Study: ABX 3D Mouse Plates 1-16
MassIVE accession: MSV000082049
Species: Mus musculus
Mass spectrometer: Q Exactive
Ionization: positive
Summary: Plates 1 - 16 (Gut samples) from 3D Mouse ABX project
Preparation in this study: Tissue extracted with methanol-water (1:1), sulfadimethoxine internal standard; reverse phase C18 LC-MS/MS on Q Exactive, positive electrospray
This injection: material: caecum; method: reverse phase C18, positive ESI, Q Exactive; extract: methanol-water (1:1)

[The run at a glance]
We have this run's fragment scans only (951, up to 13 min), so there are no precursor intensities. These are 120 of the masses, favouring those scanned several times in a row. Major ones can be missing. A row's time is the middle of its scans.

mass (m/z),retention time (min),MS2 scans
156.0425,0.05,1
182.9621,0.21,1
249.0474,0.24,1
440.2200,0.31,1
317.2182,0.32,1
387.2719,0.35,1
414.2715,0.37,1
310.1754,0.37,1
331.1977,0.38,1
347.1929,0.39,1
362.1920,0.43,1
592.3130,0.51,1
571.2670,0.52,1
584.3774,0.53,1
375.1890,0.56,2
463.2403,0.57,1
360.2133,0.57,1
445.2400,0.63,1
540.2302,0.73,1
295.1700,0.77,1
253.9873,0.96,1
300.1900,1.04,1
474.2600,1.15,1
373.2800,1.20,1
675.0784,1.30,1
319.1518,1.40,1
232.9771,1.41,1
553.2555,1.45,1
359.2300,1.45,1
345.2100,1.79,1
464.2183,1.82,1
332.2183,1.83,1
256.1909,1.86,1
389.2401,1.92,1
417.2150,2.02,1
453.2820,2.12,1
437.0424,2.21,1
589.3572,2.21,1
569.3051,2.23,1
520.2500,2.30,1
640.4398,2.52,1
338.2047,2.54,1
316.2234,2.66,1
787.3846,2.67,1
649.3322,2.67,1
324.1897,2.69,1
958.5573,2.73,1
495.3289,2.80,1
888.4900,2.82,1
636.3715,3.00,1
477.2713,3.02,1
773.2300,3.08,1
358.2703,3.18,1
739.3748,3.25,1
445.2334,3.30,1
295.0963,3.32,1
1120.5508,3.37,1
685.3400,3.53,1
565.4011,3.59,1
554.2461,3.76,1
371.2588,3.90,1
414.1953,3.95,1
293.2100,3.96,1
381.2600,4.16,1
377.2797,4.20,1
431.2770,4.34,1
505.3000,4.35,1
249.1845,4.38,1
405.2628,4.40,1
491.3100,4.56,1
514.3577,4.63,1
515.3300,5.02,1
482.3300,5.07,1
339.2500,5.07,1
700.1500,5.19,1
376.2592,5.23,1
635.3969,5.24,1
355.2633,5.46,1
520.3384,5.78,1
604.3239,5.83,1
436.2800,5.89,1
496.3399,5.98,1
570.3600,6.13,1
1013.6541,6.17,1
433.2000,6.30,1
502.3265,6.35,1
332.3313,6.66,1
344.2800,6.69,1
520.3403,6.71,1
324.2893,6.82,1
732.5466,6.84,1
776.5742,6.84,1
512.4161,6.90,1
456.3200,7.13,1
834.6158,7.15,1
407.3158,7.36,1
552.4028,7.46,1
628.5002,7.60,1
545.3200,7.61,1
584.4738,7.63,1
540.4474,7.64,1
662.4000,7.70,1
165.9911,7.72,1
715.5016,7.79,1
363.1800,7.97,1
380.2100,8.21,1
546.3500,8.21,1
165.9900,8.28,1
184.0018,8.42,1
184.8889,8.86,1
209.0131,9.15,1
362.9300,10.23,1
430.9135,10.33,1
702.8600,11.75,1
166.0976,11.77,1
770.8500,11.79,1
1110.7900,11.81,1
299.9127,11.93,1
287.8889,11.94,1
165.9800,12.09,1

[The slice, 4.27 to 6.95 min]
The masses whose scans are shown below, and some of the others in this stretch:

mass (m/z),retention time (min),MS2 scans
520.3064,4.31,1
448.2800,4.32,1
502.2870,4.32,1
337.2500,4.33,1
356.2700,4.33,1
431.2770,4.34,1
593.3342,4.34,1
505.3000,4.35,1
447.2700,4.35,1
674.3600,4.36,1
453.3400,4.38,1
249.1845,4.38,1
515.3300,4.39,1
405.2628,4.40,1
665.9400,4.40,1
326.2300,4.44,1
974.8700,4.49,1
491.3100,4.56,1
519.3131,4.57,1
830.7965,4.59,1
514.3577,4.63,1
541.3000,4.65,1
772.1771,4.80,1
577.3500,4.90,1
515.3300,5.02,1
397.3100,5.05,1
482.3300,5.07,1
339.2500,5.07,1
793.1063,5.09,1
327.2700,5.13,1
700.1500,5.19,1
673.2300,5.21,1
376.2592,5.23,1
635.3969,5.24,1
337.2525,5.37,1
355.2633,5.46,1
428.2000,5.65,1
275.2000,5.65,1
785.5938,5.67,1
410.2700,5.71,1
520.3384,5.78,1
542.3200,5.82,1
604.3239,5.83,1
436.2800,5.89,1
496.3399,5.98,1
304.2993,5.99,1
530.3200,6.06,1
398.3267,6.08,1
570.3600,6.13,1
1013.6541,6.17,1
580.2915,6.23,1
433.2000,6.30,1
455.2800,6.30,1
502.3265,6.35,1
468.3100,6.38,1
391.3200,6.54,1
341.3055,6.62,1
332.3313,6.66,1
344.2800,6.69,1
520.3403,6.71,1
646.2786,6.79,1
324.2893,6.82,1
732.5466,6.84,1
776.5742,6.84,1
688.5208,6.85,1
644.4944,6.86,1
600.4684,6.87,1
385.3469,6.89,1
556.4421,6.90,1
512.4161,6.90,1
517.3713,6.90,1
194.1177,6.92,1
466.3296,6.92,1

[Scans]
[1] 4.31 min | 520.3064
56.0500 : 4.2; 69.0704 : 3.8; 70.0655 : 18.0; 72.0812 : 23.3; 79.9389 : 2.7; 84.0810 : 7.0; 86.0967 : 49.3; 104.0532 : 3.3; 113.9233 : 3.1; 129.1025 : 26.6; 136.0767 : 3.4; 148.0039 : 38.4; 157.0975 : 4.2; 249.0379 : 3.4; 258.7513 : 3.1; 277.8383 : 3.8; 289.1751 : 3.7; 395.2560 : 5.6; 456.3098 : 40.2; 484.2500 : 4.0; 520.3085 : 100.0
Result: Ion C27H47NNaO5S+, likely [M+Na]+ of C27H47NO5S; structure open. Likely class: Steroids and steroid derivatives. A better scan would help confirm this.
Assigned peaks:
- m/z 520.3085 C27H47NNaO5S+ (precursor)
- m/z 456.3098 C26H43NNaO4+ (CH4OS lost)
- m/z 136.0767 C8H10NO+
- m/z 104.0532 C4H10NS+
- m/z 86.0967 C5H12N+
- m/z 84.0810 C5H10N+
- m/z 72.0812 C4H10N+
- m/z 70.0655 C4H8N+
- m/z 69.0704 C5H9+
- m/z 56.0500 C3H6N+

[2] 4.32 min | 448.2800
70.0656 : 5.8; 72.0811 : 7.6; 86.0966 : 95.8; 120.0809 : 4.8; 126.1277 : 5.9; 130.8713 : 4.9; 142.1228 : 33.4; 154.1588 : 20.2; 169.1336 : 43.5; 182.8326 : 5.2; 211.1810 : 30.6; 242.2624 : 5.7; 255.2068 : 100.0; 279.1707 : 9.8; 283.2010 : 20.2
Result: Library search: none. Ranked ion formulas (unconfirmed): C24H38N3O5+, score 0.46. Small ions: 154.1588 C10H20N+, 142.1228 C8H16NO+, 126.1277 C8H16N+, 86.0966 C5H12N+, 72.0811 C4H10N+, 70.0656 C4H8N+.

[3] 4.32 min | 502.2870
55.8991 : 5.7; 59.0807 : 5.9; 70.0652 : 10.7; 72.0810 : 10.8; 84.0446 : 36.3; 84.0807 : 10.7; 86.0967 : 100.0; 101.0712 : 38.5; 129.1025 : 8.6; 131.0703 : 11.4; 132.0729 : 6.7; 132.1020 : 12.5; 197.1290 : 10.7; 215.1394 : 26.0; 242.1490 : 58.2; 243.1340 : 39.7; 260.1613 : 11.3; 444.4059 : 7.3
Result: Ion C22H40N5O8+, likely [M+H]+ of C22H39N5O8; structure open.
Assigned peaks:
- m/z 260.1613 C11H22N3O4+
- m/z 243.1340 C11H19N2O4+
- m/z 215.1394 C10H19N2O3+
- m/z 197.1290 C10H17N2O2+
- m/z 132.1020 C6H14NO2+
- m/z 131.0703 C6H11O3+
- m/z 129.1025 C6H13N2O+
- m/z 101.0712 C4H9N2O+
- m/z 86.0967 C5H12N+
- m/z 84.0807 C5H10N+
- m/z 84.0446 C4H6NO+
- m/z 72.0810 C4H10N+
- m/z 70.0652 C4H8N+

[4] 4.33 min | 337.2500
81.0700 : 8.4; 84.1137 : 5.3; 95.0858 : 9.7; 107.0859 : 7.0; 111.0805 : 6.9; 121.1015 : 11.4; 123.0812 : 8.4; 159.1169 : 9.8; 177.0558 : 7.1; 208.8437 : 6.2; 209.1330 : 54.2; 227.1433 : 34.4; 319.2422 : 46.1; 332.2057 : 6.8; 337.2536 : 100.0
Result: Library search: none. No formula scored well. Small ions: 159.1169 C12H15+, 123.0812 C8H11O+, 121.1015 C9H13+, 111.0805 C7H11O+, 107.0859 C8H11+, 95.0858 C7H11+, 81.0700 C6H9+.

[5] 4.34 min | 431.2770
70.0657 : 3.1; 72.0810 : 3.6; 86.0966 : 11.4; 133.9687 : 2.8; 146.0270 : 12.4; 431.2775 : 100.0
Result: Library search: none. No formula scored well. Small ions: 86.0966 C5H12N+, 72.0810 C4H10N+, 70.0657 C4H8N+.

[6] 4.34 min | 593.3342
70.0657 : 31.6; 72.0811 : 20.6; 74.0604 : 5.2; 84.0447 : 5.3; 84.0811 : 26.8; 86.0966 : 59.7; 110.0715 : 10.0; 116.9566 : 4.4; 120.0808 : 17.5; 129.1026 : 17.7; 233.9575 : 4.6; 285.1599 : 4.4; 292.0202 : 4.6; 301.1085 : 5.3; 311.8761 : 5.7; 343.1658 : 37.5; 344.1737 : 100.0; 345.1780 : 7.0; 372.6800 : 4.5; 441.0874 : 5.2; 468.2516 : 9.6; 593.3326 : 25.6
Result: Ion C33H45N4O6+, likely [M+H]+ of C33H44N4O6; structure open. Likely class: Tetrapyrroles and derivatives. A better scan would help confirm this.
Assigned peaks:
- m/z 593.3326 C33H45N4O6+ (precursor)
- m/z 344.1737 C19H24N2O4+•
- m/z 343.1658 C19H23N2O4+
- m/z 285.1599 C17H21N2O2+
- m/z 129.1026 C6H13N2O+
- m/z 120.0808 C8H10N+
- m/z 110.0715 C5H8N3+
- m/z 86.0966 C5H12N+
- m/z 84.0811 C5H10N+
- m/z 84.0447 C4H6NO+
- m/z 74.0604 C3H8NO+
- m/z 72.0811 C4H10N+
- m/z 70.0657 C4H8N+
Ranked candidates for C33H44N4O6 [M+H]+:
- Urobilinogen, CCC1=C(C)C(Cc2[nH]c(Cc3[nH]c(CC4NC(=O)C(C)=C4CC)c(C)c3CCC(=O)O)c(CCC(=O)O)c2C)NC1=O, p=41%
- CCC=C(C)C(Cc1[nH]c(C=C2N=C(CC3NC(=O)C(C)=C3CC)C(C)=C2CCC(=O)O)c(CCC(=O)O)c1C)NC=O, p=7%
- other, p=52%

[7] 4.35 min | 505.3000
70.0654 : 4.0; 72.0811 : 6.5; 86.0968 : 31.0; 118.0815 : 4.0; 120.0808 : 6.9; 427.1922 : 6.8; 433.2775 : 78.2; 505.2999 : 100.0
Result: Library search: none. No formula scored well. Small ions: 120.0808 C8H10N+, 86.0968 C5H12N+, 72.0811 C4H10N+, 70.0654 C4H8N+.

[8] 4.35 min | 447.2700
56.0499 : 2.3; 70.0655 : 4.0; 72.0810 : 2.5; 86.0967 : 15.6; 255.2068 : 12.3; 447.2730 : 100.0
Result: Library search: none. Ranked ion formulas (unconfirmed): C21H39N2O8+, score 0.64. Under C21H39N2O8+: assigned ions: 255.2068 C14H27N2O2+, 86.0967 C5H12N+, 72.0810 C4H10N+, 70.0655 C4H8N+, 56.0499 C3H6N+.

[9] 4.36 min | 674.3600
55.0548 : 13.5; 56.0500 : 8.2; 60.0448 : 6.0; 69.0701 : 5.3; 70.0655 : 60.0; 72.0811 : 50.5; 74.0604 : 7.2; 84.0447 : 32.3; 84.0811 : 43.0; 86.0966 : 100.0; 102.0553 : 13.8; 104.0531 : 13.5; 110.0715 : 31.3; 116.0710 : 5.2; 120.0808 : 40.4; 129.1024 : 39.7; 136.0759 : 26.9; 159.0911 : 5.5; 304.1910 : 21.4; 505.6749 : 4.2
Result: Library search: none. No formula scored well. Small ions: 136.0759 C8H10NO+, 129.1024 C6H13N2O+, 120.0808 C8H10N+, 116.0710 C5H10NO2+, 110.0715 C5H8N3+, 102.0553 C4H8NO2+, 86.0966 C5H12N+, 84.0811 C5H10N+, 84.0447 C4H6NO+, 74.0604 C3H8NO+, 72.0811 C4H10N+, 70.0655 C4H8N+, 69.0701 C5H9+, 60.0448 C2H6NO+, 56.0500 C3H6N+, 55.0548 C4H7+.

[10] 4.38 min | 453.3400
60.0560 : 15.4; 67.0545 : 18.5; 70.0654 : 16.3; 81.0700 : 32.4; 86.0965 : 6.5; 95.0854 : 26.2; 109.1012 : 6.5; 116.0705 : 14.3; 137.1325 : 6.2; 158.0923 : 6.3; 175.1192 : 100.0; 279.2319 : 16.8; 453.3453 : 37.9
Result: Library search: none. No formula scored well. Small ions: 158.0923 C6H12N3O2+, 137.1325 C10H17+, 116.0705 C5H10NO2+, 109.1012 C8H13+, 95.0854 C7H11+, 86.0965 C5H12N+, 81.0700 C6H9+, 70.0654 C4H8N+, 67.0545 C5H7+.

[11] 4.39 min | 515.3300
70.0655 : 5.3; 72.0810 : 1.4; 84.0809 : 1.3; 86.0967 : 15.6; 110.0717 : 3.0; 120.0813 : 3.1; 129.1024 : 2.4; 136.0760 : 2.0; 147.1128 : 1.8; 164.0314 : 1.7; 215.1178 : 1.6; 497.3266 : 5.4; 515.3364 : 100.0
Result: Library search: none. No formula scored well. Small ions: 147.1128 C6H15N2O2+, 136.0760 C8H10NO+, 129.1024 C6H13N2O+, 120.0813 C8H10N+, 86.0967 C5H12N+, 84.0809 C5H10N+, 72.0810 C4H10N+, 70.0655 C4H8N+.

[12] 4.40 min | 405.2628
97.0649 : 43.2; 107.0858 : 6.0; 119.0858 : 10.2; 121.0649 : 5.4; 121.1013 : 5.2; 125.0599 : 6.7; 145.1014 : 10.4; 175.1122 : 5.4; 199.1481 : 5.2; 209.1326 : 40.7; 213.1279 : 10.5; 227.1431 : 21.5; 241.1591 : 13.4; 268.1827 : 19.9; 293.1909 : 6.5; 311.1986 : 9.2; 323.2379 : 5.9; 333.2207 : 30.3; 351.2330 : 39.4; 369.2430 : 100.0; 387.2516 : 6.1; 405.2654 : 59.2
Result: [M+H]+ of C24H36O5; a weak lead is 7alpha,12alpha-dihydroxy-3-oxochol-4-en-24-oate, CC(CCC(=O)O)C1CCC2C3C(O)CC4=CC(=O)CCC4(C)C3CC(O)C12C or something close to it.
Assigned peaks:
- m/z 405.2654 C24H37O5+ (precursor)
- m/z 369.2430 C24H33O3+ (2 H2O lost)
- m/z 351.2330 C24H31O2+ (3 H2O lost)
- m/z 333.2207 C24H29O+
- m/z 323.2379 C23H31O+
- m/z 293.1909 C21H25O+
- m/z 268.1827 C19H24O+•
- m/z 241.1591 C17H21O+
- m/z 227.1431 C16H19O+
- m/z 213.1279 C15H17O+
- m/z 209.1326 C16H17+
- m/z 199.1481 C15H19+
- m/z 175.1122 C12H15O+
- m/z 145.1014 C11H13+
- m/z 125.0599 C7H9O2+
- m/z 121.1013 C9H13+
- m/z 121.0649 C8H9O+
- m/z 119.0858 C9H11+
- m/z 107.0858 C8H11+
- m/z 97.0649 C6H9O+
Ranked candidates for C24H36O5 [M+H]+:
- 7alpha,12alpha-dihydroxy-3-oxochol-4-en-24-oate, CC(CCC(=O)O)C1CCC2C3C(O)CC4=CC(=O)CCC4(C)C3CC(O)C12C, p=36%
- 3alpha,12alpha-Dihydroxy-6-oxo-5beta-chol-7-en-24-oic Acid, CC(CCC(=O)O)C1CCC2C3=CC(=O)C4CC(O)CCC4(C)C3CC(O)C21C, p=12%
- other, p=52%

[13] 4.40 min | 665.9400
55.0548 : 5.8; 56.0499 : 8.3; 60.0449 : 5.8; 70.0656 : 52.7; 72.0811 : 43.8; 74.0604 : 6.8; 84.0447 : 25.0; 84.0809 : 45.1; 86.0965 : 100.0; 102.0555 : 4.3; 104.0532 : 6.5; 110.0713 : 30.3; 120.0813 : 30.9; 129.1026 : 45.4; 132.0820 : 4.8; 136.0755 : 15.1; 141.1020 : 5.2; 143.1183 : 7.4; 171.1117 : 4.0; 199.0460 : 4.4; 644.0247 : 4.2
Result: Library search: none. No formula scored well. Small ions: 143.1183 C7H15N2O+, 129.1026 C6H13N2O+, 120.0813 C8H10N+, 110.0713 C5H8N3+, 86.0965 C5H12N+, 84.0809 C5H10N+, 84.0447 C4H6NO+, 74.0604 C3H8NO+, 72.0811 C4H10N+, 70.0656 C4H8N+, 60.0449 C2H6NO+, 56.0499 C3H6N+, 55.0548 C4H7+.

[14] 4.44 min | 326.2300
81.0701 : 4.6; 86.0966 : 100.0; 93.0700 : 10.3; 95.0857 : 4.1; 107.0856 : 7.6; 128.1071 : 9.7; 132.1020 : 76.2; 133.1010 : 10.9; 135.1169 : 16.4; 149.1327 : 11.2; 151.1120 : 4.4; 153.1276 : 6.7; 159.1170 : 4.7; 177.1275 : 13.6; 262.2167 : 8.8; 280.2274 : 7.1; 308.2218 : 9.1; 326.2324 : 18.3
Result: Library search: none. Ranked ion formulas (unconfirmed): C16H33NNaO4+, score 0.14. Small ions: 132.1020 C6H14NO2+, 128.1071 C7H14NO+, 107.0856 C8H11+, 93.0700 C7H9+, 86.0966 C5H12N+.

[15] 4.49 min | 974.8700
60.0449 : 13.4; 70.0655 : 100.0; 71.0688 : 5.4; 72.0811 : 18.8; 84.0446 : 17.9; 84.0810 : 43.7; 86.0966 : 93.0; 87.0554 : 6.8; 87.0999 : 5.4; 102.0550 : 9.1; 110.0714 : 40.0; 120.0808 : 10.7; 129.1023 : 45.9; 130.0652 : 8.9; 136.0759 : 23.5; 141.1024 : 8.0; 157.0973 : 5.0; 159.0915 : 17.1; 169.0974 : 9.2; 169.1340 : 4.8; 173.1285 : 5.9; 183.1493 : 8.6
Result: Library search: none. No formula scored well. Small ions: 169.0974 C8H13N2O2+, 159.0915 C10H11N2+, 157.0973 C7H13N2O2+, 141.1024 C7H13N2O+, 136.0759 C8H10NO+, 130.0652 C9H8N+, 129.1023 C6H13N2O+, 120.0808 C8H10N+, 110.0714 C5H8N3+, 102.0550 C4H8NO2+, 87.0554 C3H7N2O+, 86.0966 C5H12N+, 84.0810 C5H10N+, 84.0446 C4H6NO+, 72.0811 C4H10N+, 70.0655 C4H8N+, 60.0449 C2H6NO+.

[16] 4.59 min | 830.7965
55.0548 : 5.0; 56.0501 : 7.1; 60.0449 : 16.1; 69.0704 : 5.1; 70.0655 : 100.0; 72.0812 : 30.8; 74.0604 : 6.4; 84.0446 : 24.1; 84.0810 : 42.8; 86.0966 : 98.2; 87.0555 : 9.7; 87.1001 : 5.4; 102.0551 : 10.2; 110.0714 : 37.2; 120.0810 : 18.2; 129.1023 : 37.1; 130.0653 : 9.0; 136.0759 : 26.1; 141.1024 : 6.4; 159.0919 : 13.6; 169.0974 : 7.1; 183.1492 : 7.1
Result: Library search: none. No formula scored well. Small ions: 169.0974 C8H13N2O2+, 159.0919 C10H11N2+, 141.1024 C7H13N2O+, 136.0759 C8H10NO+, 130.0653 C9H8N+, 129.1023 C6H13N2O+, 120.0810 C8H10N+, 110.0714 C5H8N3+, 102.0551 C4H8NO2+, 87.0555 C3H7N2O+, 86.0966 C5H12N+, 84.0810 C5H10N+, 84.0446 C4H6NO+, 74.0604 C3H8NO+, 72.0812 C4H10N+, 70.0655 C4H8N+, 69.0704 C5H9+, 60.0449 C2H6NO+, 56.0501 C3H6N+.

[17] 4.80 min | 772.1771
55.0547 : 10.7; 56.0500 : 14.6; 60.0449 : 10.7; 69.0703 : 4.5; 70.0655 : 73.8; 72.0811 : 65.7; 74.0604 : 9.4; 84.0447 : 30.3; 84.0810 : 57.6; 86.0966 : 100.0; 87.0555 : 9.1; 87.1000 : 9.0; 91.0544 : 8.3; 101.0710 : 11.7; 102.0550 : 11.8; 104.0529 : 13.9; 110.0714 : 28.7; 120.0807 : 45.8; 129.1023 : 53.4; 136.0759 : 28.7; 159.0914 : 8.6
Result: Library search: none. No formula scored well. Small ions: 159.0914 C10H11N2+, 136.0759 C8H10NO+, 129.1023 C6H13N2O+, 120.0807 C8H10N+, 110.0714 C5H8N3+, 102.0550 C4H8NO2+, 101.0710 C4H9N2O+, 91.0544 C7H7+, 87.0555 C3H7N2O+, 86.0966 C5H12N+, 84.0810 C5H10N+, 84.0447 C4H6NO+, 74.0604 C3H8NO+, 72.0811 C4H10N+, 70.0655 C4H8N+, 60.0449 C2H6NO+, 56.0500 C3H6N+, 55.0547 C4H7+.

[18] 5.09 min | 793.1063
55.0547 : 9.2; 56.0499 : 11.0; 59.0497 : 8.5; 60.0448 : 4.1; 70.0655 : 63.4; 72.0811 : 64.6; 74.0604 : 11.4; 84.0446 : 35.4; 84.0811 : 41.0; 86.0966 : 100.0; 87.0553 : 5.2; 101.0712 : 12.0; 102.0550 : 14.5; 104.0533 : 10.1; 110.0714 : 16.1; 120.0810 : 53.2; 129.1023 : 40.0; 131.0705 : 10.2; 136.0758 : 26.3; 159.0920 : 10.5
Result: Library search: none. No formula scored well. Small ions: 159.0920 C10H11N2+, 136.0758 C8H10NO+, 131.0705 C6H11O3+, 129.1023 C6H13N2O+, 120.0810 C8H10N+, 110.0714 C5H8N3+, 102.0550 C4H8NO2+, 101.0712 C4H9N2O+, 87.0553 C3H7N2O+, 86.0966 C5H12N+, 84.0811 C5H10N+, 84.0446 C4H6NO+, 74.0604 C3H8NO+, 72.0811 C4H10N+, 70.0655 C4H8N+, 59.0497 C3H7O+, 56.0499 C3H6N+, 55.0547 C4H7+.

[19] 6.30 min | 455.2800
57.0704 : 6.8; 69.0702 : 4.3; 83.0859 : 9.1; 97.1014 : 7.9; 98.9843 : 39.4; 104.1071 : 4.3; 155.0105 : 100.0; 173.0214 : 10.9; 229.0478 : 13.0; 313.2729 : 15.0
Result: Ion C21H44O8P+, likely [M+H]+ of C21H43O8P; structure open. Likely class: Glycerophospholipids.
Assigned peaks:
- m/z 313.2729 C19H37O3+
- m/z 229.0478 C6H14O7P+
- m/z 173.0214 C3H10O6P+
- m/z 155.0105 C3H8O5P+
- m/z 98.9843 H4O4P+
- m/z 97.1014 C7H13+
- m/z 83.0859 C6H11+
- m/z 69.0702 C5H9+
- m/z 57.0704 C4H9+

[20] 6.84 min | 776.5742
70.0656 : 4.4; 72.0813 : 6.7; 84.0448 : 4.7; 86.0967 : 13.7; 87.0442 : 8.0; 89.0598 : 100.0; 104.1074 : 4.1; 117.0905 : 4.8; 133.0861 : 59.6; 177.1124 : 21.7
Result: Tentative composition C38H82NO14+.
Assigned peaks:
- m/z 177.1124 C8H17O4+
- m/z 133.0861 C6H13O3+
- m/z 117.0905 C6H13O2+
- m/z 89.0598 C4H9O2+
- m/z 87.0442 C4H7O2+
Ranked candidates for C38H78O14 [M+NH4]+:
- CCCCCCCCCCCCOCCOCCOCCOCCOCCOCCOCCOCCOCCOCCOCCOCCOCCO, p=46%
- other, p=54%

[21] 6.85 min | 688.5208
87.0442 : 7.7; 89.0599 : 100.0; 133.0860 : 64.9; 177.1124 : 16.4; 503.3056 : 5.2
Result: Ion C34H74NO12+, likely [M+NH4]+ of C34H70O12; structure open.
Assigned peaks:
- m/z 503.3056 C22H47O12+
- m/z 177.1124 C8H17O4+
- m/z 133.0860 C6H13O3+
- m/z 89.0599 C4H9O2+
- m/z 87.0442 C4H7O2+
Ranked candidates for C34H70O12 [M+NH4]+:
- CCCCCCCCCCCCOCCOCCOCCOCCOCCOCCOCCOCCOCCOCCOCCO, p=36%
- CCCCCCCCCCC(C)OCCOCCOCCOCCOCCOCCOCCOCCOCCOCCOCCO (in silico), p=4%
- other, p=60%

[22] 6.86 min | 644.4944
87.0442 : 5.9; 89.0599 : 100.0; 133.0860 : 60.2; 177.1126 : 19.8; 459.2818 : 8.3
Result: Ion C32H70NO11+, likely [M+NH4]+ of C32H66O11; structure open.
Assigned peaks:
- m/z 459.2818 C20H43O11+
- m/z 177.1126 C8H17O4+
- m/z 133.0860 C6H13O3+
- m/z 89.0599 C4H9O2+
- m/z 87.0442 C4H7O2+
Ranked candidates for C32H66O11 [M+NH4]+:
- CCCCCCCCCCCCOCCOCCOCCOCCOCCOCCOCCOCCOCCOCCO, p=37%
- CC(C)CC(C)CC(CC(C)C)OCCOCCOCCOCCOCCOCCOCCOCCOCCOCCO, p=6%
- CCCCCCCCCCC(C)OCCOCCOCCOCCOCCOCCOCCOCCOCCOCCO (in silico), p=4%
- other, p=53%

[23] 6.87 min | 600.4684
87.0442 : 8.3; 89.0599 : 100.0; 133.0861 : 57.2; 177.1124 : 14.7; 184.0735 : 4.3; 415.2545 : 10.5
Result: [M+NH4]+ of C30H62O10; probably Polidocanol, CCCCCCCCCCCCOCCOCCOCCOCCOCCOCCOCCOCCOCCO or a near isomer. Likely class: Organooxygen compounds.
Assigned peaks:
- m/z 415.2545 C18H39O10+
- m/z 177.1124 C8H17O4+
- m/z 133.0861 C6H13O3+
- m/z 89.0599 C4H9O2+
- m/z 87.0442 C4H7O2+

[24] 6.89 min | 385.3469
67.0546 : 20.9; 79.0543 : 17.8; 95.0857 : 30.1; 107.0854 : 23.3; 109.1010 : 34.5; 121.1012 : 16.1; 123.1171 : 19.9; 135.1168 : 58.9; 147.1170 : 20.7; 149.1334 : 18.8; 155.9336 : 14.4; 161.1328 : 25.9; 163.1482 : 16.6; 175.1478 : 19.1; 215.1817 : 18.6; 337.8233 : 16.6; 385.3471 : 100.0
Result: Ion formula C27H45O+; adduct and structure open. Likely class: Steroids and steroid derivatives.
Assigned peaks:
- m/z 385.3471 C27H45O+ (precursor)
- m/z 175.1478 C13H19+
- m/z 163.1482 C12H19+
- m/z 161.1328 C12H17+
- m/z 149.1334 C11H17+
- m/z 147.1170 C11H15+
- m/z 135.1168 C10H15+
- m/z 123.1171 C9H15+
- m/z 121.1012 C9H13+
- m/z 109.1010 C8H13+
- m/z 107.0854 C8H11+
- m/z 95.0857 C7H11+
- m/z 79.0543 C6H7+
- m/z 67.0546 C5H7+

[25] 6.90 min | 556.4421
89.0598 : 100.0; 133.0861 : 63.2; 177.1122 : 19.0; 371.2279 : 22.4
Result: [M+NH4]+ of C28H58O9; probably Octaethylene glycol monododecyl ether, CCCCCCCCCCCCOCCOCCOCCOCCOCCOCCOCCOCCO or a near isomer.
Assigned peaks:
- m/z 371.2279 C16H35O9+
- m/z 177.1122 C8H17O4+
- m/z 133.0861 C6H13O3+
- m/z 89.0598 C4H9O2+

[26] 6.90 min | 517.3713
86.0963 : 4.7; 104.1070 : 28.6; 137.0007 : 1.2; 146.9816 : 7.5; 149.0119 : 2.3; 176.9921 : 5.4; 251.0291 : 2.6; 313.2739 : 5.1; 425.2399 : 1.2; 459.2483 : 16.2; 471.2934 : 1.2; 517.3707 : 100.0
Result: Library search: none. No formula scored well. Small ions: 104.1070 C5H14NO+, 86.0963 C5H12N+.

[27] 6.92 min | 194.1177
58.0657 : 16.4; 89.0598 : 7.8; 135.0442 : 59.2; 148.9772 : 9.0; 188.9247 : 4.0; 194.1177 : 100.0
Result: Tentatively (4-carboxyphenyl)methyl-trimethylazanium, C[N+](C)(C)Cc1ccc(C(=O)O)cc1 (C11H16NO2, [M]+).
Assigned peaks:
- m/z 194.1177 C11H16NO2+ (precursor)
- m/z 135.0442 C8H7O2+ (C3H9N lost)
- m/z 58.0657 C3H8N+
Ranked candidates for C11H16NO2 [M]+:
- (4-carboxyphenyl)methyl-trimethylazanium, C[N+](C)(C)Cc1ccc(C(=O)O)cc1, p=56%
- (3-carboxyphenyl)methyl-trimethylazanium, C[N+](C)(C)Cc1cccc(C(=O)O)c1, p=6%
- other, p=38%

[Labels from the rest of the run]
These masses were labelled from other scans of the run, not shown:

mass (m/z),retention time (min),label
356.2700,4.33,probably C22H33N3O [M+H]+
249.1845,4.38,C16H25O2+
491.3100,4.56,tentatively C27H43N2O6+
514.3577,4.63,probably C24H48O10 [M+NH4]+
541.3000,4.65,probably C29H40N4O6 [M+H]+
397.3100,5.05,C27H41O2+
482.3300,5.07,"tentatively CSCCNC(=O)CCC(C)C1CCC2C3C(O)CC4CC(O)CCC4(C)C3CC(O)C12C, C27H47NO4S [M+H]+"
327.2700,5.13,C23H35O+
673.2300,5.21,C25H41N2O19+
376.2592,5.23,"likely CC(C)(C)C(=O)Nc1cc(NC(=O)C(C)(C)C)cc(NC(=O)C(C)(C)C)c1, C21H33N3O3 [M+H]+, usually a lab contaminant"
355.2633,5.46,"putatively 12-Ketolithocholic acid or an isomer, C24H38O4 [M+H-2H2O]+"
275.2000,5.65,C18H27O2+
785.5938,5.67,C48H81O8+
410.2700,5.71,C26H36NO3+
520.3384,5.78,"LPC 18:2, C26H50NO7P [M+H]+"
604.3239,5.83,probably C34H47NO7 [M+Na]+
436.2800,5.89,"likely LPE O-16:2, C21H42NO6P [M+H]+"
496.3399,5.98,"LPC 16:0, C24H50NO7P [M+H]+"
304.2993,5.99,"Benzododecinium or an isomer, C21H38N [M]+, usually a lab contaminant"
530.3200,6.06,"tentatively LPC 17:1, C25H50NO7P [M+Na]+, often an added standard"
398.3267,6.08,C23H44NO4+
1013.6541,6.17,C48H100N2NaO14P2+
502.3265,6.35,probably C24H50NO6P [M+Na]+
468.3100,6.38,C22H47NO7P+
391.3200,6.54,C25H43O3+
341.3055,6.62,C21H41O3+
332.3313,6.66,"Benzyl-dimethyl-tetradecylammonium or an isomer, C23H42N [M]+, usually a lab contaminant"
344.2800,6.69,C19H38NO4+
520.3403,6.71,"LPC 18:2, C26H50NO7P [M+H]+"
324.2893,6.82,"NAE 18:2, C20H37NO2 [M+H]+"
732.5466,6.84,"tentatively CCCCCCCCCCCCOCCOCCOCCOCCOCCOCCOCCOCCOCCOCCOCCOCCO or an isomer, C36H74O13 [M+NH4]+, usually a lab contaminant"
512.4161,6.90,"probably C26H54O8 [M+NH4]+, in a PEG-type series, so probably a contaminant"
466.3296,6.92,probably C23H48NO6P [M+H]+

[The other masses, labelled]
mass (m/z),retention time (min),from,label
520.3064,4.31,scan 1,probably C27H47NO5S [M+Na]+
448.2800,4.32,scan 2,not assigned
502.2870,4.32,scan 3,probably C22H39N5O8 [M+H]+
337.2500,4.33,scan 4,not assigned
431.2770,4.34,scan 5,not assigned
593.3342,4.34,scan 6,probably C33H44N4O6 [M+H]+
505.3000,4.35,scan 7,not assigned
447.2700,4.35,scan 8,not assigned
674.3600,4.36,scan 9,not assigned
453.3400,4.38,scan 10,not assigned
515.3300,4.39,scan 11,not assigned
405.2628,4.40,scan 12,"tentatively 7alpha,12alpha-dihydroxy-3-oxochol-4-en-24-oate or an isomer, C24H36O5 [M+H]+"
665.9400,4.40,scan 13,not assigned
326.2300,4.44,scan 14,not assigned
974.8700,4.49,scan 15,not assigned
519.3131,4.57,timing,probably [M+Na]+ of the molecule that gives 514.3577 (C24H48O10)
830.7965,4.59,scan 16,not assigned
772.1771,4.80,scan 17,not assigned
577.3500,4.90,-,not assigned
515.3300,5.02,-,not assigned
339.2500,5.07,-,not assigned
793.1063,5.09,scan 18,not assigned
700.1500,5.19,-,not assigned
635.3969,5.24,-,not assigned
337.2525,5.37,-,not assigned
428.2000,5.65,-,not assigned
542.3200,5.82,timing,probably [M+Na]+ of the molecule that gives 520.3384 (LPC 18:2)
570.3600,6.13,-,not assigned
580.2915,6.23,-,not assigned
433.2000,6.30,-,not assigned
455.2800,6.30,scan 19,probably C21H43O8P [M+H]+
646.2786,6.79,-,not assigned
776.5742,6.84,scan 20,"tentatively C38H82NO14+, in a PEG-type series, so probably a contaminant"
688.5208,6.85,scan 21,"probably C34H70O12 [M+NH4]+, in a PEG-type series, so probably a contaminant"
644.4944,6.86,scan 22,"probably C32H66O11 [M+NH4]+, in a PEG-type series, so probably a contaminant"
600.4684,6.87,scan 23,"likely Polidocanol or an isomer, C30H62O10 [M+NH4]+, usually a lab contaminant"
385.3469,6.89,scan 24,C27H45O+
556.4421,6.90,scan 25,"likely Octaethylene glycol monododecyl ether or an isomer, C28H58O9 [M+NH4]+, usually a lab contaminant"
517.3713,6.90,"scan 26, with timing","probably [M+Na]+ of the molecule that gives 512.4161 (C26H54O8), in a PEG-type series, so probably a contaminant"
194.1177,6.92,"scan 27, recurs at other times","tentatively (4-carboxyphenyl)methyl-trimethylazanium, C11H16NO2 [M]+, usually a lab contaminant (perhaps background, or a peak's tail)"

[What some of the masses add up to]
- At 4.63 min, 2 masses probably come from one molecule, C24H48O10: 514.3577 [M+NH4]+ and 519.3131 [M+Na]+.
- At 5.78 min, 2 masses probably come from one molecule, LPC 18:2 (C26H50NO7P): 520.3384 [M+H]+ and 542.3200 [M+Na]+.
- At 6.90 min, 2 masses probably come from one molecule, C26H54O8, in a PEG-type series, so probably a contaminant: 512.4161 [M+NH4]+ and 517.3713 [M+Na]+.